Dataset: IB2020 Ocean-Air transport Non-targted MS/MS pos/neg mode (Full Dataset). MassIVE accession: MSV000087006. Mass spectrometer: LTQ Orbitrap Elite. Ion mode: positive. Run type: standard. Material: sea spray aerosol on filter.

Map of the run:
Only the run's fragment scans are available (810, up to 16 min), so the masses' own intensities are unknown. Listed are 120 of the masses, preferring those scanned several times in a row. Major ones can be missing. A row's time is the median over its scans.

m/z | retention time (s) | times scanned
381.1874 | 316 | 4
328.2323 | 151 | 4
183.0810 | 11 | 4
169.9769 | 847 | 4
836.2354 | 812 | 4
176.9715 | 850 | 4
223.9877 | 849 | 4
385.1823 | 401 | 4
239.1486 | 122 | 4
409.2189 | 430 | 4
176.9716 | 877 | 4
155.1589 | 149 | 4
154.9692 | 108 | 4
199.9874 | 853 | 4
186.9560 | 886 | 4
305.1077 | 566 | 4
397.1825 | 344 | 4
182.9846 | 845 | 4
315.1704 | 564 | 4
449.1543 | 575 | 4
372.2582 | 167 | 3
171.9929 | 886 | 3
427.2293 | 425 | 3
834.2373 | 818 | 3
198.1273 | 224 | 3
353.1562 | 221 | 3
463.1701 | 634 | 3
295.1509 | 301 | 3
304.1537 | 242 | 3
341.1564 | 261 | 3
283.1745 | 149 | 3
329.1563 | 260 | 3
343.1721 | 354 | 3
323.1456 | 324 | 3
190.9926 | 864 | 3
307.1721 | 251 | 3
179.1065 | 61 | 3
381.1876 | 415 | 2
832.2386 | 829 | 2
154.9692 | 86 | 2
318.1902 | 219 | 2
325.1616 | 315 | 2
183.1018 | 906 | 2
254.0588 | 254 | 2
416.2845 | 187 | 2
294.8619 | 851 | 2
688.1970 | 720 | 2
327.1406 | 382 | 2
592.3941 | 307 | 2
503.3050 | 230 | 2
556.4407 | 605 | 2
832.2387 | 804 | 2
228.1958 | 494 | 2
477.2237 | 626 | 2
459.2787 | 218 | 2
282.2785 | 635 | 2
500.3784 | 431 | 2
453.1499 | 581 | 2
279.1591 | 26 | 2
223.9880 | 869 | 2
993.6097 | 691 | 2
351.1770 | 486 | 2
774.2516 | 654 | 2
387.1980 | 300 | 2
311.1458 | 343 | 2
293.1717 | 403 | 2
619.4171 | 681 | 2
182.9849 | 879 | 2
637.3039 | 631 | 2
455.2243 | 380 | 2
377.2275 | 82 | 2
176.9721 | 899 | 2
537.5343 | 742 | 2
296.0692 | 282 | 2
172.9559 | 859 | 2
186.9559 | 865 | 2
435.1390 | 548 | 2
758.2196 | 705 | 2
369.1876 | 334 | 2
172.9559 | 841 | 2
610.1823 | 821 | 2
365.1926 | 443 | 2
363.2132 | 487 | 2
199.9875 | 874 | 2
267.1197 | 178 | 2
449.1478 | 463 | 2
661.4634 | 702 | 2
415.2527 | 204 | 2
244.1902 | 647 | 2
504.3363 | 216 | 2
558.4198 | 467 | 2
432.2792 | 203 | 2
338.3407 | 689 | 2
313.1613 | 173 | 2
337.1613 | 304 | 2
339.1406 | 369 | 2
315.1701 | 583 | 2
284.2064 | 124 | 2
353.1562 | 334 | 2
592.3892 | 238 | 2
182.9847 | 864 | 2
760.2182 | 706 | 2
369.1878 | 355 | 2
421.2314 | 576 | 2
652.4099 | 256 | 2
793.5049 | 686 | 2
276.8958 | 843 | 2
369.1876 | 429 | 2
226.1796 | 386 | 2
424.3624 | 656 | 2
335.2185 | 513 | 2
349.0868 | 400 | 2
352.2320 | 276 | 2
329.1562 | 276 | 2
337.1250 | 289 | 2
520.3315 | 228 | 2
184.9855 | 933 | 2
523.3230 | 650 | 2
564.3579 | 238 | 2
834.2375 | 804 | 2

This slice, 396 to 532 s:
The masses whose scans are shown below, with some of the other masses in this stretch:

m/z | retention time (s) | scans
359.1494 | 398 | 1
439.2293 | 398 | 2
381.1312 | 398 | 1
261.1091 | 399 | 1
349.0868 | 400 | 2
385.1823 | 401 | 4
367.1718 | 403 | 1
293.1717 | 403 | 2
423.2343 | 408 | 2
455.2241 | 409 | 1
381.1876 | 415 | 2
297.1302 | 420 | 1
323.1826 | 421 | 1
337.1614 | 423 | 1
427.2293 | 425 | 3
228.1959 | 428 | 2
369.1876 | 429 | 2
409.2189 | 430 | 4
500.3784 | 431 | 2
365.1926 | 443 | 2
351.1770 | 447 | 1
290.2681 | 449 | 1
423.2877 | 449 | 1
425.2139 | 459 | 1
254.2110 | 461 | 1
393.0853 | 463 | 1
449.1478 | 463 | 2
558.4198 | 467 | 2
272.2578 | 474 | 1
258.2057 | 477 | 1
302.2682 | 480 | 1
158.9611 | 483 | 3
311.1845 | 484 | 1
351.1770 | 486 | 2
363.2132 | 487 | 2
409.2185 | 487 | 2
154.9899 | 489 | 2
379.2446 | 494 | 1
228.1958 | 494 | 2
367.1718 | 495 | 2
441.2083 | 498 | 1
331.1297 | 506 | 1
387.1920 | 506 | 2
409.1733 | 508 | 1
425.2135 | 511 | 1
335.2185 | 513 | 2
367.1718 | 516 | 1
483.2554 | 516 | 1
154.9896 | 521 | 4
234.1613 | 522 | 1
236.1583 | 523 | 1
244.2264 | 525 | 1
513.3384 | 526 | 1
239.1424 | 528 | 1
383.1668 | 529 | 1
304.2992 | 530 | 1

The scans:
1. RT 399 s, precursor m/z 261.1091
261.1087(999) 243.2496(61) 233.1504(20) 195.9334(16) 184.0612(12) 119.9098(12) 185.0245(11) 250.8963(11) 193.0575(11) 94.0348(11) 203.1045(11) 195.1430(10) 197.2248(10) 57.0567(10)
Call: Ion formula probably C13H18NaO4+. This scan alone may not settle the call.

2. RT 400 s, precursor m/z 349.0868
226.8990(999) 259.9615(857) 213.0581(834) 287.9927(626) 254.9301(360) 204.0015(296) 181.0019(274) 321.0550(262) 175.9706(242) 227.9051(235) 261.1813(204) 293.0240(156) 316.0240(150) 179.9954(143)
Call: Neutral losses: C2H4 to 321.0550, C4H8 to 293.0240.

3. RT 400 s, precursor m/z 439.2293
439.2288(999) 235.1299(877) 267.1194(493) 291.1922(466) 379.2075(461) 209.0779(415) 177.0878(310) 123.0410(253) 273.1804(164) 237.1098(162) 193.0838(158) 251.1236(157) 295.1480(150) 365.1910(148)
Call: C21H36NaO8+; most likely C21H36O8 as [M+Na]+. No structure assigned. Estimated probability 0.94.

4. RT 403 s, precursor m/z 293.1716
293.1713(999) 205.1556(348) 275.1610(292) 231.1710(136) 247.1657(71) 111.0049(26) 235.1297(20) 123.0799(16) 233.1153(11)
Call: Neutral losses: H2O to 275.1610, CH2O2 to 247.1657. C15H26NaO4+; most likely C15H26O4 as [M+Na]+. No structure assigned. Estimated probability 0.85.

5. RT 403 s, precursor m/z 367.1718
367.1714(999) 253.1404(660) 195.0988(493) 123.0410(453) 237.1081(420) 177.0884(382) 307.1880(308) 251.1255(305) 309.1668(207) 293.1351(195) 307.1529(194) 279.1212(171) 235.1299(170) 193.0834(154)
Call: Neutral losses: C5H8O4 to 235.1299. Ion formula probably C17H28NaO7+. This ion alone may not settle the call. Estimated probability 0.64.

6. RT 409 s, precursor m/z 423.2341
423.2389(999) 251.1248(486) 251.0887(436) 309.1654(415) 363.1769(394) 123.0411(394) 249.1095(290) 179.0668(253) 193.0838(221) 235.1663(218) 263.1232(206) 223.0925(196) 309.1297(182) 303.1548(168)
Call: Unassigned.

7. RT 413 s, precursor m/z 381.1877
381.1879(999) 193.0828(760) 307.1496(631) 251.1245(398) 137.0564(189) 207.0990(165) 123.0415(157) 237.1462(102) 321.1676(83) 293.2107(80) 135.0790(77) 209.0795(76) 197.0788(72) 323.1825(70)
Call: C18H30NaO7+; most likely C18H30O7 as [M+Na]+. No structure assigned. Estimated probability 0.80.

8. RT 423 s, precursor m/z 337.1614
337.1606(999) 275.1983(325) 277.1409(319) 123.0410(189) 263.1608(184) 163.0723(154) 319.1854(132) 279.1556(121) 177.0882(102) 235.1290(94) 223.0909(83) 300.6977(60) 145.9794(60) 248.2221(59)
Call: Neutral losses: C2H4O2 to 277.1409, C2H2O3 to 263.1608. Ion formula probably C16H26NaO6+. The call may need more than this one scan. Estimated probability 0.69.

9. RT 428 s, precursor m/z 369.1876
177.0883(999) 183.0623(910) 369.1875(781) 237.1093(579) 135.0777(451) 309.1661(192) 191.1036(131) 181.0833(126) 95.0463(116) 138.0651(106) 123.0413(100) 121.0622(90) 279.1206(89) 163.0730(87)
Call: Assigned product ions: 309.1661 C15H26NaO5+, 237.1093 C11H18NaO4+, 191.1036 C10H16NaO2+, 183.0623 C7H12NaO4+, 177.0883 C9H14NaO2+, 135.0777 C7H12NaO+. C17H30NaO7+; most likely C17H30O7 as [M+Na]+. No structure assigned. Estimated probability 0.92.

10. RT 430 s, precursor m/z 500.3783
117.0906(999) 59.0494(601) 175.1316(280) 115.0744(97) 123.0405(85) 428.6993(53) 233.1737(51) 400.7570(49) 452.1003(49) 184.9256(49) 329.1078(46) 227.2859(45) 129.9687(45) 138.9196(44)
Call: [M+NH4]+ of C24H50O9; a weak lead is PPG (8), CC(O)COC(C)COC(C)COC(C)COC(C)COC(C)COC(C)COC(C)CO or something close to it. This scan alone may not settle the call. Estimated probability 0.54.
Structure candidates for C24H50O9 [M+NH4]+, most likely first:
  PPG (8), CC(O)COC(C)COC(C)COC(C)COC(C)COC(C)COC(C)COC(C)CO (0.17)
  CC(O)COC(C)COC(C)COC(C)COCC(C)OCC(C)OCC(C)OCC(C)O (0.03)
  not listed (0.80)

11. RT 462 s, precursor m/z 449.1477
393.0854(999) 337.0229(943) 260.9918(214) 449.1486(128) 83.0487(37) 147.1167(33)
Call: Neutral losses: C4H8 to 393.0854. Tentatively CC(C)(C)c1ccc(OP2(=O)OCC3(COP(=O)(O)OC3)CO2)c(C(C)(C)C)c1 (C19H30O8P2, [M+H]+). Estimated probability 0.51.
Structure candidates for C19H30O8P2 [M+H]+, most likely first:
  CC(C)(C)c1ccc(OP2(=O)OCC3(COP(=O)(O)OC3)CO2)c(C(C)(C)C)c1 (0.51)
  not listed (0.49)

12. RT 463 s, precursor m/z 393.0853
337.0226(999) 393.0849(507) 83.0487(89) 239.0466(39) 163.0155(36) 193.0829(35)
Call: Neutral losses: C4H8 to 337.0226. Low-mass fragments fit 83.0487 C5H7O+.

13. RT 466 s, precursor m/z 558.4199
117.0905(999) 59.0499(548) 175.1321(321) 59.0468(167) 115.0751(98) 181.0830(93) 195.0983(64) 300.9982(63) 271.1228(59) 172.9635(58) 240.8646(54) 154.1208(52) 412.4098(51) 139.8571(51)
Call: PPG (9), CC(O)COC(C)COC(C)COC(C)COC(C)COC(C)COC(C)COC(C)COC(C)CO; C27H56O10, [M+NH4]+. No standard was run. This scan alone may not settle the call. Estimated probability 0.91.
Structure candidates for C27H56O10 [M+NH4]+, most likely first:
  PPG (9), CC(O)COC(C)COC(C)COC(C)COC(C)COC(C)COC(C)COC(C)COC(C)CO (0.91)
  not listed (0.09)

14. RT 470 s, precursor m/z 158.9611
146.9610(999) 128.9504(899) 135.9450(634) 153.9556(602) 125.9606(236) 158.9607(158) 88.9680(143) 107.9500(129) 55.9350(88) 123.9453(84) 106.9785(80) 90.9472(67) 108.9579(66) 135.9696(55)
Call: Likely inorganic or metal-containing ion. Estimated probability 0.80.

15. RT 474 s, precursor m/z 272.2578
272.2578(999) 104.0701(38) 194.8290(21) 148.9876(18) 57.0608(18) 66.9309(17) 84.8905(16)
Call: C16H34NO2+; most likely C16H33NO2 as [M+H]+. No structure assigned.

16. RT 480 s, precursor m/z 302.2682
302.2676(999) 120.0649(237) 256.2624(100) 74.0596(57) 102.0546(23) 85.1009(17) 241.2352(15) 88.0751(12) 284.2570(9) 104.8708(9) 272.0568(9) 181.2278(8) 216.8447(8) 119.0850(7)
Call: Assigned ions: 256.2624 C16H34NO+, 120.0649 C4H10NO3+, 102.0546 C4H8NO2+, 74.0596 C3H8NO+. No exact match. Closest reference: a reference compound, CCCCCCCCC(C)NC(C(=O)O)C(C)O ([M+H]+ 260.2220), shifted by +42.0470 (+C3H6). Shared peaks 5, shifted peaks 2. So [M+H]+ of C17H35NO3. The formula is firmer than the structure.

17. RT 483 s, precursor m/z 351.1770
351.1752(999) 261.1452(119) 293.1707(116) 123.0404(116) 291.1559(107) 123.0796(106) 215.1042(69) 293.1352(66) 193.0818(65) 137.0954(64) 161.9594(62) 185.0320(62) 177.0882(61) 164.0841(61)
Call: Neutral losses: C2H4O2 to 291.1559. Assigned ions: 293.1707 C15H26NaO4+, 291.1559 C15H24NaO4+, 261.1452 C14H22NaO3+, 123.0404 C5H8NaO2+. Ion formula probably C17H28NaO6+. Estimated probability 0.74.

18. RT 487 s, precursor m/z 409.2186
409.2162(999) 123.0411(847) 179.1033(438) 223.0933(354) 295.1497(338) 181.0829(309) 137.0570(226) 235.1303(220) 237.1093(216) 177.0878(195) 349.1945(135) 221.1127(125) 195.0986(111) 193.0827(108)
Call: Fragments: 295.1497 C14H24NaO5+, 223.0933 C10H16NaO4+, 179.1033 C9H16NaO2+, 123.0411 C5H8NaO2+. C20H34NaO7+; most likely C20H34O7 as [M+Na]+. No structure assigned. Estimated probability 0.93.

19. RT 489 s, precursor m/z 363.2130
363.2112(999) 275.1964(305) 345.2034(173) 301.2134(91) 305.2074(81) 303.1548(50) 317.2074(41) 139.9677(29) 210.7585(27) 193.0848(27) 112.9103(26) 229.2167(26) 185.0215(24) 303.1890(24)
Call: Neutral losses: CH2O2 to 317.2074. C19H32NaO5+; most likely C19H32O5 as [M+Na]+. No structure assigned. This scan alone may not settle the call. Estimated probability 0.74.

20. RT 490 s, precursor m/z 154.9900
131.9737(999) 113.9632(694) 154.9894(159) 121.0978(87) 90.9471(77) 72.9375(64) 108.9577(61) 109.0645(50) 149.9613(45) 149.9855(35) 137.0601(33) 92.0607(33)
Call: Likely inorganic or metal-containing ion. Estimated probability 0.80.

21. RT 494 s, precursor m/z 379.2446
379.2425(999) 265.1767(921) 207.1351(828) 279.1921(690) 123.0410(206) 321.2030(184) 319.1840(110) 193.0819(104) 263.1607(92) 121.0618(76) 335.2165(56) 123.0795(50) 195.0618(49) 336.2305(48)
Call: C20H36NaO5+; most likely C20H36O5 as [M+Na]+. No structure assigned. Estimated probability 0.81.
Structure candidates for C20H36O5 [M+Na]+, most likely first:
  CCC1OC(=O)C(C)C(O)C(C)C(O)C(C)CC(C)C(=O)CCC1C (0.34)
  CCC1OC(=O)C(C)C(O)C(C)C(O)C(C)CCC(=O)C(C)CC1C (0.15)
  CCC1OC(=O)C(C)C(O)C(C)CC(C)CCC(=O)C(C)C(O)C1C (0.07)
  CCC1OC(=O)C(C)C(O)C(C)CC(C)CC(C)C(=O)CC(O)C1C (0.05)
  not listed (0.39)

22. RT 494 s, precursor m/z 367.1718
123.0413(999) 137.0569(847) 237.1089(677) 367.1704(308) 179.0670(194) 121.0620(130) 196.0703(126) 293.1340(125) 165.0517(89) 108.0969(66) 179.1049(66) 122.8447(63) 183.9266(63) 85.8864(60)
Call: Ion formula probably C17H28NaO7+. Estimated probability 0.66.

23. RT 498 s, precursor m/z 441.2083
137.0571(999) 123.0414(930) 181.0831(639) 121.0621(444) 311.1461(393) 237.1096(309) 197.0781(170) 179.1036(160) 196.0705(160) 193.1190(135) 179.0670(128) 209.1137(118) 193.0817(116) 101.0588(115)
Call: Ion formula probably C20H34NaO9+. Estimated probability 0.65.

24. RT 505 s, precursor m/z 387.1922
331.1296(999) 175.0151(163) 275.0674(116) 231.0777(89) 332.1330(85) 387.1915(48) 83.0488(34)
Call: Neutral losses: C4H8 to 331.1296. Ion formula probably C21H32KO4+. This ion alone may not settle the call. Estimated probability 0.61.

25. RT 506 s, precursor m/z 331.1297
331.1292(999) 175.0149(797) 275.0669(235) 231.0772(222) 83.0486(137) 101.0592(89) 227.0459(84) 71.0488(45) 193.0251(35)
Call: Neutral losses: C4H8 to 275.0669. Ion formula probably C15H24O6P+. Estimated probability 0.50.
Structure candidates for C15H23O6P [M+H]+, most likely first:
  CCCCOP(=O)(OCC1(CO)COC1)Oc1ccccc1 (in silico) (0.15)
  not listed (0.85)

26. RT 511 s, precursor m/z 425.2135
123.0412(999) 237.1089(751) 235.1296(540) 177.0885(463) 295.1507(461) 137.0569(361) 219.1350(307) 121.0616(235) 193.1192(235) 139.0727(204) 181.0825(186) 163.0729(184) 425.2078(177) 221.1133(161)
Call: Assigned product ions: 237.1089 C11H18NaO4+, 235.1296 C12H20NaO3+, 123.0412 C5H8NaO2+. C20H34NaO8+; most likely C20H34O8 as [M+Na]+. No structure assigned. Estimated probability 0.81.

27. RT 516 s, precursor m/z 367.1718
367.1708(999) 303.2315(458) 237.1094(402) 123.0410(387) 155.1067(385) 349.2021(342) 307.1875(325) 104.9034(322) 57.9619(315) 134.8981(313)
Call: Ion formula probably C17H28NaO7+. The call may need more than this one scan.

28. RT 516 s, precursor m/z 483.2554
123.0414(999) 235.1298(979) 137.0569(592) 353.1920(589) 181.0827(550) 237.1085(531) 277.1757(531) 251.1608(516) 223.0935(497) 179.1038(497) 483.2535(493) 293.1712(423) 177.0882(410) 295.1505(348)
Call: C23H40NaO9+; most likely C23H40O9 as [M+Na]+. No structure assigned. Estimated probability 0.71.

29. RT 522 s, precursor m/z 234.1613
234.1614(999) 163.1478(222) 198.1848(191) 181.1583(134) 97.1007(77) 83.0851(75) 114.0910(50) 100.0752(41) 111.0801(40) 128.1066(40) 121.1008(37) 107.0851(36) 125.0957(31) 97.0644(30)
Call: Neutral losses: HCl to 198.1848. Ion formula probably C12H25ClNO+. Estimated probability 0.79.

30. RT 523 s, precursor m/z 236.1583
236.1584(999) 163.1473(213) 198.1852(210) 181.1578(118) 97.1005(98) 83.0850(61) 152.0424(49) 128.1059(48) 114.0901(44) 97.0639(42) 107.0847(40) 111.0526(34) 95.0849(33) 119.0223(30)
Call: Ion formula probably C12H25ClNO+. What was isolated is the M+2 isotope of that ion.

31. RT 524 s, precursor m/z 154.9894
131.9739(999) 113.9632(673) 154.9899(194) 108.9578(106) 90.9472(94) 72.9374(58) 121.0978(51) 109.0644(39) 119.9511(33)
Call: Likely inorganic or metal-containing ion. Estimated probability 0.80.

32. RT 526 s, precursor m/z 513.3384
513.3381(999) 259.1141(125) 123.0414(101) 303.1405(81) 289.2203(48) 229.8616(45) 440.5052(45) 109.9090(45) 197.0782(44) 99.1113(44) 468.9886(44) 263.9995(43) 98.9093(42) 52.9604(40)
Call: Ion formula probably C26H50NaO8+. This scan alone may not settle the call.

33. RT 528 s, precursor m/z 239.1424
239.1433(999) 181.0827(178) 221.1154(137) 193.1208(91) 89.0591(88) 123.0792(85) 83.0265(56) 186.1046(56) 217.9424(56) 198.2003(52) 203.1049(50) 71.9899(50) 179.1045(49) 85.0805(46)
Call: Ion formula probably C17H19O+. This scan alone may not settle the call.

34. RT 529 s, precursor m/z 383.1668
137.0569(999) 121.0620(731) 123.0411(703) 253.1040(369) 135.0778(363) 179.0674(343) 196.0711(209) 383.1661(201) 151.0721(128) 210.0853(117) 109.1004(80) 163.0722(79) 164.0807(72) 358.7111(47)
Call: C17H28NaO8+; most likely C17H28O8 as [M+Na]+. No structure assigned. This scan alone may not settle the call. Estimated probability 0.82.

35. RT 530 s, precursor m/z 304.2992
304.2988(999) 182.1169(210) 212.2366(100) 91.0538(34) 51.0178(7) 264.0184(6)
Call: The ion is C21H38N+. This scan alone may not settle the call.

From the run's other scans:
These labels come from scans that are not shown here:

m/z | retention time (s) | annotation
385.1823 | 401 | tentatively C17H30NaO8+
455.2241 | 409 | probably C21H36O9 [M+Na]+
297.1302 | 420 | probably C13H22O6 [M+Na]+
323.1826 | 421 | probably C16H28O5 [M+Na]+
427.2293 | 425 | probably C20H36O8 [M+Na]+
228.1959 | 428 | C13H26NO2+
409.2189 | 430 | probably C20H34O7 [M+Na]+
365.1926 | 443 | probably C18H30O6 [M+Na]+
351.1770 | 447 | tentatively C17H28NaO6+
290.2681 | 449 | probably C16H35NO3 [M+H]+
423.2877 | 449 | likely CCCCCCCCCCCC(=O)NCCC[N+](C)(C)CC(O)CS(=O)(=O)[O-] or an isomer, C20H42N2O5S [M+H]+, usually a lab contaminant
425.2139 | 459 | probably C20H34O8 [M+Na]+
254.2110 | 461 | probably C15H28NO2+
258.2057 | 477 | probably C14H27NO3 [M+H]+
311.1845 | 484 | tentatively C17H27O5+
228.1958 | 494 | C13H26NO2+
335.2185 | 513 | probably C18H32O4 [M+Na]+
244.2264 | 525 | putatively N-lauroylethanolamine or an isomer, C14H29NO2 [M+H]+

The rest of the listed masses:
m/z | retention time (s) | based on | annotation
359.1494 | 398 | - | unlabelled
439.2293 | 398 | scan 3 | probably C21H36O8 [M+Na]+
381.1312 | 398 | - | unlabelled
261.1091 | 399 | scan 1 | tentatively C13H18NaO4+
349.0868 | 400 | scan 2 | unlabelled
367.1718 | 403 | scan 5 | tentatively C17H28NaO7+
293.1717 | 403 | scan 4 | probably C15H26O4 [M+Na]+
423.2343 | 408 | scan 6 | unlabelled
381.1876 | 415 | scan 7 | probably C18H30O7 [M+Na]+
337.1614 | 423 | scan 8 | tentatively C16H26NaO6+
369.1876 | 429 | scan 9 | probably C17H30O7 [M+Na]+
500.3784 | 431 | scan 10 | tentatively PPG (8) or an isomer, C24H50O9 [M+NH4]+, usually a lab contaminant
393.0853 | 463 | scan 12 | unlabelled
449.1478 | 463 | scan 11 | tentatively CC(C)(C)c1ccc(OP2(=O)OCC3(COP(=O)(O)OC3)CO2)c(C(C)(C)C)c1, C19H30O8P2 [M+H]+, usually a lab contaminant
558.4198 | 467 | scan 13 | likely PPG (9), C27H56O10 [M+NH4]+, usually a lab contaminant
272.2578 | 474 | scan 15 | probably C16H33NO2 [M+H]+
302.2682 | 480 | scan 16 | probably C17H35NO3 [M+H]+
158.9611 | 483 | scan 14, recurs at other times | probably an inorganic or metal-containing ion (perhaps background, or a peak's tail)
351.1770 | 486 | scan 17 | tentatively C17H28NaO6+
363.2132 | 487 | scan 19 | probably C19H32O5 [M+Na]+
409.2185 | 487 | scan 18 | probably C20H34O7 [M+Na]+
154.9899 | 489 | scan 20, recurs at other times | probably an inorganic or metal-containing ion (perhaps background, or a peak's tail)
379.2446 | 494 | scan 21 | probably C20H36O5 [M+Na]+
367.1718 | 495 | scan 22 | tentatively C17H28NaO7+
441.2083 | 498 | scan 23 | tentatively C20H34NaO9+
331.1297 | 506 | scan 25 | tentatively C15H24O6P+
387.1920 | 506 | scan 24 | tentatively C21H32KO4+
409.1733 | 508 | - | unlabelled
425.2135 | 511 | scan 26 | probably C20H34O8 [M+Na]+
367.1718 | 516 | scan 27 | tentatively C17H28NaO7+
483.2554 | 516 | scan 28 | probably C23H40O9 [M+Na]+
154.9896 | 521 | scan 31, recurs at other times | probably an inorganic or metal-containing ion (perhaps background, or a peak's tail)
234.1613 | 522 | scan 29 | tentatively C12H25ClNO+
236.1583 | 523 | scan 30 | perhaps an isotope peak of C12H25ClNO+
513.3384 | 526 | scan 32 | tentatively C26H50NaO8+
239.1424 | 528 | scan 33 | tentatively C17H19O+
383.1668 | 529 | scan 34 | probably C17H28O8 [M+Na]+
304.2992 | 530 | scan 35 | probably C21H38N+